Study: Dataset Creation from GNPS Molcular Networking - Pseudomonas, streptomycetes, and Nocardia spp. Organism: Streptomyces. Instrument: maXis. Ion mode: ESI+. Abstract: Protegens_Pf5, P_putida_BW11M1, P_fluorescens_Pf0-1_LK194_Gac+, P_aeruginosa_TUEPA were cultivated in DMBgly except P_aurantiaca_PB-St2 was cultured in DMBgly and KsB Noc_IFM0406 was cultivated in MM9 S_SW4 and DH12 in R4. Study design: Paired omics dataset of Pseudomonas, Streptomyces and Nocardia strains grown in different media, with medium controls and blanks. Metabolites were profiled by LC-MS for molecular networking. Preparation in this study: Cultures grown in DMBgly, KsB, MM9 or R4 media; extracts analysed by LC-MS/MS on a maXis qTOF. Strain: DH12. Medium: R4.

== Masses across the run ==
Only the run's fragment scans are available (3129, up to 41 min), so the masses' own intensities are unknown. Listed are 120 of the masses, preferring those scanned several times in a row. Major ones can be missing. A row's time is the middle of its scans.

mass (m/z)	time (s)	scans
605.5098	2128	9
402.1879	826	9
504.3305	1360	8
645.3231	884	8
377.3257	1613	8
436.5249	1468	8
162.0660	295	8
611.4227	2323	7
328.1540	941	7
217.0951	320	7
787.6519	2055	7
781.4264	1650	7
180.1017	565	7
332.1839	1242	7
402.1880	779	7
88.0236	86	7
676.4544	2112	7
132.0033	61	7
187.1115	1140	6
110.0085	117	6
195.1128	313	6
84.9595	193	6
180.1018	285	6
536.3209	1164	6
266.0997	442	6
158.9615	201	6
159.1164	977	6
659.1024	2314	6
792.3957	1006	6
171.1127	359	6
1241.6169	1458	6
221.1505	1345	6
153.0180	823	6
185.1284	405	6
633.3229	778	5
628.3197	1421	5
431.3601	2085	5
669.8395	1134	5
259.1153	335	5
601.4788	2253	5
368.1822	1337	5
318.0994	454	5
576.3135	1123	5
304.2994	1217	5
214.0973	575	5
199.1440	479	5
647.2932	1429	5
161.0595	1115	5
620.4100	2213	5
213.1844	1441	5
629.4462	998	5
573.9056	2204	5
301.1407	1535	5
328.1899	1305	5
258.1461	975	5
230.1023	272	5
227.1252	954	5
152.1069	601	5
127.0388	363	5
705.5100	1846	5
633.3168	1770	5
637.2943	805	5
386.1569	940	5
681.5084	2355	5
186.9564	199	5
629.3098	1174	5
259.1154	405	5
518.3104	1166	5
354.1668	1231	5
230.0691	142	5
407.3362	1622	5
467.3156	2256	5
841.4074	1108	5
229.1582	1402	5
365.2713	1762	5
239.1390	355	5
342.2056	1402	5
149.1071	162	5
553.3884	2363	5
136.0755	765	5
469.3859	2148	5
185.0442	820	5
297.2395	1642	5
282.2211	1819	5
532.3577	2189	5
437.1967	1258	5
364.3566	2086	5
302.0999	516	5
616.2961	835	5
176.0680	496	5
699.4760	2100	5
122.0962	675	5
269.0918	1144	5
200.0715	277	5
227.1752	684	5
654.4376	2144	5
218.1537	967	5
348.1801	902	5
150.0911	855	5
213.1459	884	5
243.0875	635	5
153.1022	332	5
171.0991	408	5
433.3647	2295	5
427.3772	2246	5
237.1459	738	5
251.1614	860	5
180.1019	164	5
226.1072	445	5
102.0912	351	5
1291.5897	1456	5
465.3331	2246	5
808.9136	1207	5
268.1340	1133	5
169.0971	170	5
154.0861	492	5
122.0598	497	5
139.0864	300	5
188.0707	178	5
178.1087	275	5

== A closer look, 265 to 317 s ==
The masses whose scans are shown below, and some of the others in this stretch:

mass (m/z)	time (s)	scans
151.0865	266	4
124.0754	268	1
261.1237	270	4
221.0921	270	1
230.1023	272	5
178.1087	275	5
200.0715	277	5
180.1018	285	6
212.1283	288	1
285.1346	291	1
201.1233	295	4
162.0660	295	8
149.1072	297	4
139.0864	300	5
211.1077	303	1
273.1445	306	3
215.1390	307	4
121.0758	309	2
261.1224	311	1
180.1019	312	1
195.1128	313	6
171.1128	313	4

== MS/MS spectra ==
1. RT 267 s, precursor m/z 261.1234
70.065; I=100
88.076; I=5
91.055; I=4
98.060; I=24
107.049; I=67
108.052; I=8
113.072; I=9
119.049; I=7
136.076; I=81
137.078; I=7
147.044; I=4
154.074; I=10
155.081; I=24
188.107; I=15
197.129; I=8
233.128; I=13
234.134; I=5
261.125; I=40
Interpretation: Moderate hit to cyclo(tyrosyl-prolyl), C1(O)=NC(Cc2ccc(O)cc2)C(=O)N2CCCC12; C14H16N2O3 as [M+H]+. The formula is firmer than the structure.
Annotated peaks: 70.065 C4H8N+; 98.060 C5H8NO+; 107.049 C7H7O+; 113.072 C5H9N2O+; 119.049 C8H7O+; 136.076 C8H10NO+; 147.044 C9H7O2+; 155.081 C7H11N2O2+; 188.107 C12H14NO+ (loss of C2H3NO2); 233.128 C13H17N2O2+ (loss of CO); 261.125 C14H17N2O3+ precursor

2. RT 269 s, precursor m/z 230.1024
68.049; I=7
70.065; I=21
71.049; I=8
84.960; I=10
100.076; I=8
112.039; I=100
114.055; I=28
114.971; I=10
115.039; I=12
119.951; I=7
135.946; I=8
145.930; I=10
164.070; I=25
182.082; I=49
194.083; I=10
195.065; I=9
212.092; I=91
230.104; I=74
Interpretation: The ion is C10H16NO5+.
Annotated peaks: 68.049 C4H6N+; 70.065 C4H8N+; 71.049 C4H7O+; 100.076 C5H10NO+; 112.039 C5H6NO2+; 114.055 C5H8NO2+; 115.039 C5H7O3+; 164.070 C9H10NO2+; 182.082 C9H12NO3+ (loss of CH4O2); 195.065 C10H11O4+ (loss of H2O + NH3); 212.092 C10H14NO4+ (loss of H2O); 230.104 C10H16NO5+ precursor

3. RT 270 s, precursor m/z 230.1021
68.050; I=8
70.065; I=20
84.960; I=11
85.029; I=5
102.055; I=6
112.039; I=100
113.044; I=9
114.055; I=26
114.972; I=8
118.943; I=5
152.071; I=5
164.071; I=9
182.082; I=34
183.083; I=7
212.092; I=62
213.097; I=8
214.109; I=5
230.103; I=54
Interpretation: The ion is C10H16NO5+.
Annotated peaks: 68.050 C4H6N+; 70.065 C4H8N+; 85.029 C4H5O2+; 102.055 C4H8NO2+; 112.039 C5H6NO2+; 114.055 C5H8NO2+; 152.071 C8H10NO2+ (loss of C2H6O3); 164.071 C9H10NO2+; 182.082 C9H12NO3+ (loss of CH4O2); 212.092 C10H14NO4+ (loss of H2O); 230.103 C10H16NO5+ precursor

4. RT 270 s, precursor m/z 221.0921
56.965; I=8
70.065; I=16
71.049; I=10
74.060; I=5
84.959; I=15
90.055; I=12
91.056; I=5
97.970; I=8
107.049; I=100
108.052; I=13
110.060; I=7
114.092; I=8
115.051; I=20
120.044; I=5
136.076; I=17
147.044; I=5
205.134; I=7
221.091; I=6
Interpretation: Best ion formula, uncertain: C11H13N2O3+.
Annotated peaks: 70.065 C4H8N+; 71.049 C4H7O+; 74.060 C3H8NO+; 90.055 C3H8NO2+; 107.049 C7H7O+; 110.060 C6H8NO+; 115.051 C4H7N2O2+; 120.044 C7H6NO+; 136.076 C8H10NO+ (loss of C3H3NO2); 147.044 C9H7O2+ (loss of C2H6N2O); 221.091 C11H13N2O3+ precursor
Chance of each structure for C11H12N2O3 [M+H]+: O=C1CNC(=O)C(Cc2ccc(O)cc2)N1, p=19%; none of these, p=81%

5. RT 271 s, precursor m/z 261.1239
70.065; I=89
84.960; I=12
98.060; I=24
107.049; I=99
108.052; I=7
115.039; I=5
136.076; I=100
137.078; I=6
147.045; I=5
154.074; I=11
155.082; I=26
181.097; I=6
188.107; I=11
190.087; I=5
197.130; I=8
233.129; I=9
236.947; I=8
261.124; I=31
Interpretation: C14H16N2O3, [M+H]+: cyclo(tyrosyl-prolyl) or an isomer (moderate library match). O=C1C(Cc2ccc(O)cc2)N=C(O)C2CCCN12.
Annotated peaks: 70.065 C4H8N+; 98.060 C5H8NO+; 107.049 C7H7O+; 136.076 C8H10NO+; 147.045 C9H7O2+; 154.074 C7H10N2O2+•; 155.082 C7H11N2O2+; 188.107 C12H14NO+ (loss of C2H3NO2); 233.129 C13H17N2O2+ (loss of CO); 261.124 C14H17N2O3+ precursor

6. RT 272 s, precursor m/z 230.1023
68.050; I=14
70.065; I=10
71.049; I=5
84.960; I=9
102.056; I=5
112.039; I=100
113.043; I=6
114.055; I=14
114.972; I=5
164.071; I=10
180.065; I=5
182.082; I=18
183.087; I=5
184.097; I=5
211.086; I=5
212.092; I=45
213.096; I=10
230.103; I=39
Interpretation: The ion is C10H16NO5+.
Annotated peaks: 68.050 C4H6N+; 70.065 C4H8N+; 71.049 C4H7O+; 102.056 C4H8NO2+; 112.039 C5H6NO2+; 114.055 C5H8NO2+; 164.071 C9H10NO2+; 180.065 C9H10NO3+; 182.082 C9H12NO3+ (loss of CH4O2); 184.097 C9H14NO3+ (loss of CH2O2); 212.092 C10H14NO4+ (loss of H2O); 230.103 C10H16NO5+ precursor

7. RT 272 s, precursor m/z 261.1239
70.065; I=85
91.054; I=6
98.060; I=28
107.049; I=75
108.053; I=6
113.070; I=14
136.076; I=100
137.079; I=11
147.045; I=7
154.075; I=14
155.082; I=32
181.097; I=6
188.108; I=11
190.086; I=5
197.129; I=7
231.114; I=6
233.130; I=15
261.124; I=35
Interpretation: [M+H]+ of cyclo(tyrosyl-prolyl) (C14H16N2O3); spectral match. O=C1C(Cc2ccc(O)cc2)N=C(O)C2CCCN12.
Annotated peaks: 70.065 C4H8N+ pyrrolinium (proline/pyrrolidine immonium); 98.060 C5H8NO+; 107.049 C7H7O+ hydroxybenzyl; 113.070 C5H9N2O+; 136.076 C8H10NO+ tyrosine immonium; 147.045 C9H7O2+; 154.075 C7H10N2O2+•; 155.082 C7H11N2O2+ (*C1N=C(O)C2CCCN2C1=O); 188.108 C12H14NO+ (loss of C2H3NO2); 261.124 C14H17N2O3+ precursor

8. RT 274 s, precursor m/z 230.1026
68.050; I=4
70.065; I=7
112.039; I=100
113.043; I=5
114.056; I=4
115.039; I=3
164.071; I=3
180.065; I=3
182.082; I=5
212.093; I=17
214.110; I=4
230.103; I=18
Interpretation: The ion is C10H16NO5+.
Annotated peaks: 70.065 C4H8N+; 112.039 C5H6NO2+; 182.082 C9H12NO3+ (loss of CH4O2); 212.093 C10H14NO4+ (loss of H2O); 230.103 C10H16NO5+ precursor

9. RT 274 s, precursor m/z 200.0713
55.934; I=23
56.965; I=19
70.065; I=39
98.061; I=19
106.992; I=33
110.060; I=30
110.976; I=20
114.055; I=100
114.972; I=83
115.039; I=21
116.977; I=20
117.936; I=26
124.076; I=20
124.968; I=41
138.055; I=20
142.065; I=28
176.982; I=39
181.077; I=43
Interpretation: By mass alone: 142.065 C10H8N+, 124.076 C7H10NO+. No formula scored well. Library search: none.

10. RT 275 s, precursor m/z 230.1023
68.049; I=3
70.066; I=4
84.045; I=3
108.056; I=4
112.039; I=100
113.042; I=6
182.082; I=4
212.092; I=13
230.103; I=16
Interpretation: The ion is C10H16NO5+.
Annotated peaks: 112.039 C5H6NO2+; 212.092 C10H14NO4+ (loss of H2O); 230.103 C10H16NO5+ precursor

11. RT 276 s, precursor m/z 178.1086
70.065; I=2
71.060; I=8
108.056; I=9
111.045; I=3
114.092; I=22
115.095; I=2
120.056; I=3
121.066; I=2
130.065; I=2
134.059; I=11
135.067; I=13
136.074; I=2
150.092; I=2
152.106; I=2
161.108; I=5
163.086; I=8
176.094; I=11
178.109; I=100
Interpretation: Likely formula C8H11N5 ([M+H]+, ion C8H12N5+).
Annotated peaks: 70.065 C4H8N+; 71.060 C3H7N2+; 108.056 C5H6N3+ (loss of C3H6N2); 120.056 C6H6N3+ (loss of C2H6N2); 134.059 C6H6N4+•; 135.067 C6H7N4+ (loss of C2H5N); 163.086 C7H9N5+•; 178.109 C8H12N5+ precursor

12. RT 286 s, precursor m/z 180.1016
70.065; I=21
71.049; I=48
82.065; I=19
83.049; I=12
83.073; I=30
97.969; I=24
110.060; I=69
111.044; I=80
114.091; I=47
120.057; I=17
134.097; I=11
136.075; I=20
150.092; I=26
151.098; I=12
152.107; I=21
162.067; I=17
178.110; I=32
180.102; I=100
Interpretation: The ion is C10H14NO2+. Possibly formed in the source.
Annotated peaks: 70.065 C4H8N+; 71.049 C4H7O+; 82.065 C5H8N+ (loss of C5H6O2); 83.049 C5H7O+ (loss of C5H7NO); 110.060 C6H8NO+ (loss of C4H6O); 111.044 C6H7O2+ (loss of C4H7N); 114.091 C6H12NO+ (loss of C4H2O); 120.057 C8H8O+•; 134.097 C9H12N+ (loss of CH2O2); 136.075 C8H10NO+ (loss of C2H4O); 150.092 C9H12NO+ (loss of CH2O); 152.107 C9H14NO+ (loss of CO); 162.067 C10H10O2+•; 180.102 C10H14NO2+ precursor

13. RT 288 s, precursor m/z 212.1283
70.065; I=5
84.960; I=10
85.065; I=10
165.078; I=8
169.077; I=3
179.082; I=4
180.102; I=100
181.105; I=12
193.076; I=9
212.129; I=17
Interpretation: [M+H]+ of C11H17NO3; a weak lead is 3-hydroxy-2-(1-methoxypropyl)-1,6-dimethylpyridin-4-one, CCC(OC)c1c(O)c(=O)cc(C)n1C or something close to it. Likely class: Pyridines and derivatives.
Annotated peaks: 70.065 C4H8N+; 85.065 C5H9O+; 180.102 C10H14NO2+ (loss of CH4O); 212.129 C11H18NO3+ precursor
Chance of each structure for C11H17NO3 [M+H]+: 3-hydroxy-2-(1-methoxypropyl)-1,6-dimethylpyridin-4-one, CCC(OC)c1c(O)c(=O)cc(C)n1C, p=43%; none of these, p=57%

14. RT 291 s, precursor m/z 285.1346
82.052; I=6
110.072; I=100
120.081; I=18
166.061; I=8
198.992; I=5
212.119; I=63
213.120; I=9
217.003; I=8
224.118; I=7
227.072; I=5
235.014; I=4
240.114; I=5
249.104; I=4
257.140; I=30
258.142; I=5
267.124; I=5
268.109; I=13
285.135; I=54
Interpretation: The ion is C15H17N4O2+.
Annotated peaks: 110.072 C5H8N3+; 120.081 C8H10N+; 166.061 C7H8N3O2+; 212.119 C13H14N3+ (loss of C2H3NO2); 224.118 C14H14N3+ (loss of CH3NO2); 240.114 C14H14N3O+ (loss of CH3NO); 257.140 C14H17N4O+ (loss of CO); 267.124 C15H15N4O+ (loss of H2O); 268.109 C15H14N3O2+ (loss of NH3); 285.135 C15H17N4O2+ precursor
Chance of each structure: CYCLO(-HIS-PHE), O=C1NC(Cc2cnc[nH]2)C(=O)NC1Cc1ccccc1 as [M+H]+, p=49%; Phe-his, NC(Cc1ccccc1)C(=O)NC(Cc1cnc[nH]1)C(=O)O as [M+H-H2O]+, p=14%; none of these, p=37%

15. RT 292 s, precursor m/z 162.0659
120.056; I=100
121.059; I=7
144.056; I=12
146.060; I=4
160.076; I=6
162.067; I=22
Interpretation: The ion is C8H8N3O+.
Annotated peaks: 120.056 C6H6N3+ (loss of C2H2O); 144.056 C8H6N3+ (loss of H2O); 162.067 C8H8N3O+ precursor

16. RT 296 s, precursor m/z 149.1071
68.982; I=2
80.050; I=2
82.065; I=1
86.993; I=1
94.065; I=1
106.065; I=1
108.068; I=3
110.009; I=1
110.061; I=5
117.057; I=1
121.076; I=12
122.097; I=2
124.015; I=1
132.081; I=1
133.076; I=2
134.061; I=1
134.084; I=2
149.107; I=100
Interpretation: Likely formula C9H12N2 ([M+H]+, ion C9H13N2+).
Annotated peaks: 80.050 C5H6N+ (loss of C4H7N); 82.065 C5H8N+ (loss of C4H5N); 94.065 C6H8N+ (loss of C3H5N); 106.065 C7H8N+ (loss of C2H5N); 108.068 C6H8N2+•; 117.057 C8H7N+•; 121.076 C7H9N2+ (loss of C2H4); 122.097 C8H12N+ (loss of HCN); 132.081 C9H10N+ (loss of NH3); 133.076 C8H9N2+ (loss of CH4); 134.084 C8H10N2+•; 149.107 C9H13N2+ precursor

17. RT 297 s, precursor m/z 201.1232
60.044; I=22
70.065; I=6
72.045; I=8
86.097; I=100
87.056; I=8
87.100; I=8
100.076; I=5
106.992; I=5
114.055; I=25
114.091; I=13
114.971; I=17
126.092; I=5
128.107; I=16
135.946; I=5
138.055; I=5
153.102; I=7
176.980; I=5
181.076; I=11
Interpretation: Likely formula C9H16N2O3 ([M+H]+, ion C9H17N2O3+).
Annotated peaks: 60.044 C2H6NO+; 70.065 C4H8N+; 72.045 C3H6NO+; 86.097 C5H12N+; 87.056 C3H7N2O+; 100.076 C5H10NO+; 114.055 C5H8NO2+ (loss of C4H9NO); 114.091 C6H12NO+ (loss of C3H5NO2); 126.092 C7H12NO+ (loss of C2H5NO2); 128.107 C7H14NO+ (loss of C2H3NO2); 138.055 C7H8NO2+; 153.102 C8H13N2O+ (loss of CH4O2)
Chance of each structure for C9H16N2O3 [M+H]+: CC(C)CC1N=C(O)C(CO)N=C1O, p=9%; Cyclo-(Ile-Ser), CCC(C)C1NC(=O)C(CO)NC1=O, p=5%; none of these, p=86%

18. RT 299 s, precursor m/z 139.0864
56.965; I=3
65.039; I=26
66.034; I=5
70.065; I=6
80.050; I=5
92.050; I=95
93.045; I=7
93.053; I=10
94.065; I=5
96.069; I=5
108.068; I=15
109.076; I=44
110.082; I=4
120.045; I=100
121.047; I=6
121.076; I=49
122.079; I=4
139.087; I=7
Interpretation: Likely formula C7H10N2O ([M+H]+, ion C7H11N2O+).
Annotated peaks: 65.039 C5H5+ (loss of C2H6N2O); 66.034 C4H4N+ (loss of C3H7NO); 70.065 C4H8N+ (loss of C3H3NO); 80.050 C5H6N+ (loss of C2H5NO); 92.050 C6H6N+ (loss of CH5NO); 93.045 C5H5N2+ (loss of C2H6O); 94.065 C6H8N+ (loss of CH3NO); 108.068 C6H8N2+•; 109.076 C6H9N2+ (loss of CH2O); 121.076 C7H9N2+ (loss of H2O); 139.087 C7H11N2O+ precursor
Chance of each structure for C7H10N2O [M+H]+: 2-(3-methylpyrazin-2-yl)ethanol, Cc1nccnc1CCO, p=8%; 2-(6-methylpyrazin-2-yl)ethanol, Cc1cncc(CCO)n1, p=3%; none of these, p=89%

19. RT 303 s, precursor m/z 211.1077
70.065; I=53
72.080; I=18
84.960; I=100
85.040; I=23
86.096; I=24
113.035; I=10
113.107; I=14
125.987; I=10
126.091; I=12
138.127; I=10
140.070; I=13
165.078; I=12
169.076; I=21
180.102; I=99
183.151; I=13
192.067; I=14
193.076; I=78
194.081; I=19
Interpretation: Best ion formula, uncertain: C10H15N2O3+.

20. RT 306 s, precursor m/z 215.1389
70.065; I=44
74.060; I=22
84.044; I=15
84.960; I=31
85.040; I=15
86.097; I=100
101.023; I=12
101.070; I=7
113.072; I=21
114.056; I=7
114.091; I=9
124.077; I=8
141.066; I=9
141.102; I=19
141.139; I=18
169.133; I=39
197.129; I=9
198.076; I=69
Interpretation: Likely formula C10H18N2O3 ([M+H]+, ion C10H19N2O3+).
Annotated peaks: 70.065 C4H8N+; 74.060 C3H8NO+; 84.044 C4H6NO+; 85.040 C3H5N2O+; 86.097 C5H12N+; 101.023 C4H5O3+; 101.070 C4H9N2O+; 113.072 C5H9N2O+; 114.056 C5H8NO2+; 114.091 C6H12NO+; 124.077 C7H10NO+ (loss of C3H9NO2); 141.066 C6H9N2O2+ (loss of C4H10O); 141.102 C7H13N2O+ (loss of C3H6O2); 141.139 C8H17N2+ (loss of C2H2O3); 169.133 C9H17N2O+ (loss of CH2O2); 197.129 C10H17N2O2+ (loss of H2O)

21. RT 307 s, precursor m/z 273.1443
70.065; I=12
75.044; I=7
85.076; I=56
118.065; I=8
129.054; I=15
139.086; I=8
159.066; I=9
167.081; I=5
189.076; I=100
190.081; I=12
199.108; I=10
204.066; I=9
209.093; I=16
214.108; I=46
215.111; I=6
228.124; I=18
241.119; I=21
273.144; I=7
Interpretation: Neutral losses: CH4O to 241.119, CH3NO to 228.124, C8H13NO5 to 70.065. Ranked ion formulas (unconfirmed): C12H21N2O5+ 0.50. The first would be C12H20N2O5 as [M+H]+. Under C12H21N2O5+: fragments: 241.119 C11H17N2O4+, 228.124 C11H18NO4+, 214.108 C10H16NO4+, 209.093 C10H13N2O3+, 199.108 C9H15N2O3+, 189.076 C8H13O5+, 167.081 C8H11N2O2+, 159.066 C7H11O4+, 139.086 C7H11N2O+, 129.054 C6H9O3+, 118.065 C8H8N+, 85.076 C4H9N2+, 75.044 C3H7O2+, 70.065 C4H8N+. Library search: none.

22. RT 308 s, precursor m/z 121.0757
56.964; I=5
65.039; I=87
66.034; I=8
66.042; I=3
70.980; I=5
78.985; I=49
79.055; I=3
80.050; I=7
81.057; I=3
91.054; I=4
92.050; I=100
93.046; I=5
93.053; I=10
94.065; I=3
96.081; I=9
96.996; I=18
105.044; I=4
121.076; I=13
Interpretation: The ion is C7H9N2+.
Annotated peaks: 65.039 C5H5+ (loss of C2H4N2); 66.034 C4H4N+ (loss of C3H5N); 80.050 C5H6N+ (loss of C2H3N); 92.050 C6H6N+ (loss of CH3N); 93.046 C5H5N2+ (loss of C2H4); 121.076 C7H9N2+ precursor

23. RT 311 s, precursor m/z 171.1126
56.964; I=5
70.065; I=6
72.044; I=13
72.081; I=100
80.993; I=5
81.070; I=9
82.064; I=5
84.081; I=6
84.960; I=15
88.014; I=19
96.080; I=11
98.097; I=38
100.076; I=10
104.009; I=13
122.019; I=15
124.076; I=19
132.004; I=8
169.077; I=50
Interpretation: Likely formula C8H14N2O2 ([M+H]+, ion C8H15N2O2+).
Annotated peaks: 70.065 C4H8N+; 72.044 C3H6NO+ (loss of C5H9NO); 72.081 C4H10N+ (loss of C4H5NO2); 81.070 C6H9+ (loss of C2H6N2O2); 84.081 C5H10N+ (loss of C3H5NO2); 96.080 C6H10N+ (loss of C2H5NO2); 98.097 C6H12N+ (loss of C2H3NO2); 100.076 C5H10NO+ (loss of C3H5NO); 124.076 C7H10NO+ (loss of CH5NO)
Chance of each structure for C8H14N2O2 [M+H]+: 2-methyl-5-propan-2-yl-2,5-dihydropyrazine-3,6-diol, CC1N=C(O)C(C(C)C)N=C1O, p=19%; 2-(2-hydroxyethyl)-4-propan-2-yl-1,4-dihydroimidazol-5-one, CC(C)C1N=C(CCO)NC1=O, p=4%; 3-methyl-6-propylpiperazine-2,5-dione, CCCC1NC(=O)C(C)NC1=O, p=4%; none of these, p=73%

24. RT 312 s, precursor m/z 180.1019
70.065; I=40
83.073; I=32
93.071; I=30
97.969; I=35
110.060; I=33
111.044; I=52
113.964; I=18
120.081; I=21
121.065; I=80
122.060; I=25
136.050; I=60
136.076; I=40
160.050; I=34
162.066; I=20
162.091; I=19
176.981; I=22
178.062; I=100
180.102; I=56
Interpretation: Likely formula C10H13NO2 ([M+H]+, ion C10H14NO2+).
Annotated peaks: 70.065 C4H8N+; 93.071 C7H9+ (loss of C3H5NO2); 110.060 C6H8NO+ (loss of C4H6O); 111.044 C6H7O2+ (loss of C4H7N); 120.081 C8H10N+ (loss of C2H4O2); 121.065 C8H9O+ (loss of C2H5NO); 122.060 C7H8NO+ (loss of C3H6O); 136.076 C8H10NO+ (loss of C2H4O); 162.091 C10H12NO+ (loss of H2O); 180.102 C10H14NO2+ precursor

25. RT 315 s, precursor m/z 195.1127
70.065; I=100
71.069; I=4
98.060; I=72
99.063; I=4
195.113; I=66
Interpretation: The ion is C10H15N2O2+.
Annotated peaks: 70.065 C4H8N+; 98.060 C5H8NO+ (loss of C5H7NO); 195.113 C10H15N2O2+ precursor

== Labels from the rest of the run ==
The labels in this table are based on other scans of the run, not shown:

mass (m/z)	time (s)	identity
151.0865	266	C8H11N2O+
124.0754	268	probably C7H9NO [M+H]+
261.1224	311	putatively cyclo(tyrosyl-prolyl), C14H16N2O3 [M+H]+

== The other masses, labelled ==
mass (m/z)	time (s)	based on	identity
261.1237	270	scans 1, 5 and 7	putatively cyclo(tyrosyl-prolyl), C14H16N2O3 [M+H]+
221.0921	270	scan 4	tentatively C11H13N2O3+
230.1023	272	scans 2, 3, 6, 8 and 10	C10H16NO5+
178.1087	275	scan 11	probably C8H11N5 [M+H]+
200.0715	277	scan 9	unknown
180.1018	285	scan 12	C10H14NO2+
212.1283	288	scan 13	tentatively 3-hydroxy-2-(1-methoxypropyl)-1,6-dimethylpyridin-4-one or an isomer, C11H17NO3 [M+H]+
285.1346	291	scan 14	C15H17N4O2+
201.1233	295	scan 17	probably C9H16N2O3 [M+H]+
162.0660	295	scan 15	C8H8N3O+
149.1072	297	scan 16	probably C9H12N2 [M+H]+
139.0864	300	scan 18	probably C7H10N2O [M+H]+
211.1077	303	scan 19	tentatively C10H15N2O3+
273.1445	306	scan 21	unknown
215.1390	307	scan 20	probably C10H18N2O3 [M+H]+
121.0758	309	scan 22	C7H9N2+
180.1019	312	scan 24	probably C10H13NO2 [M+H]+
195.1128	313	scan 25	C10H15N2O2+
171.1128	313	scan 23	probably C8H14N2O2 [M+H]+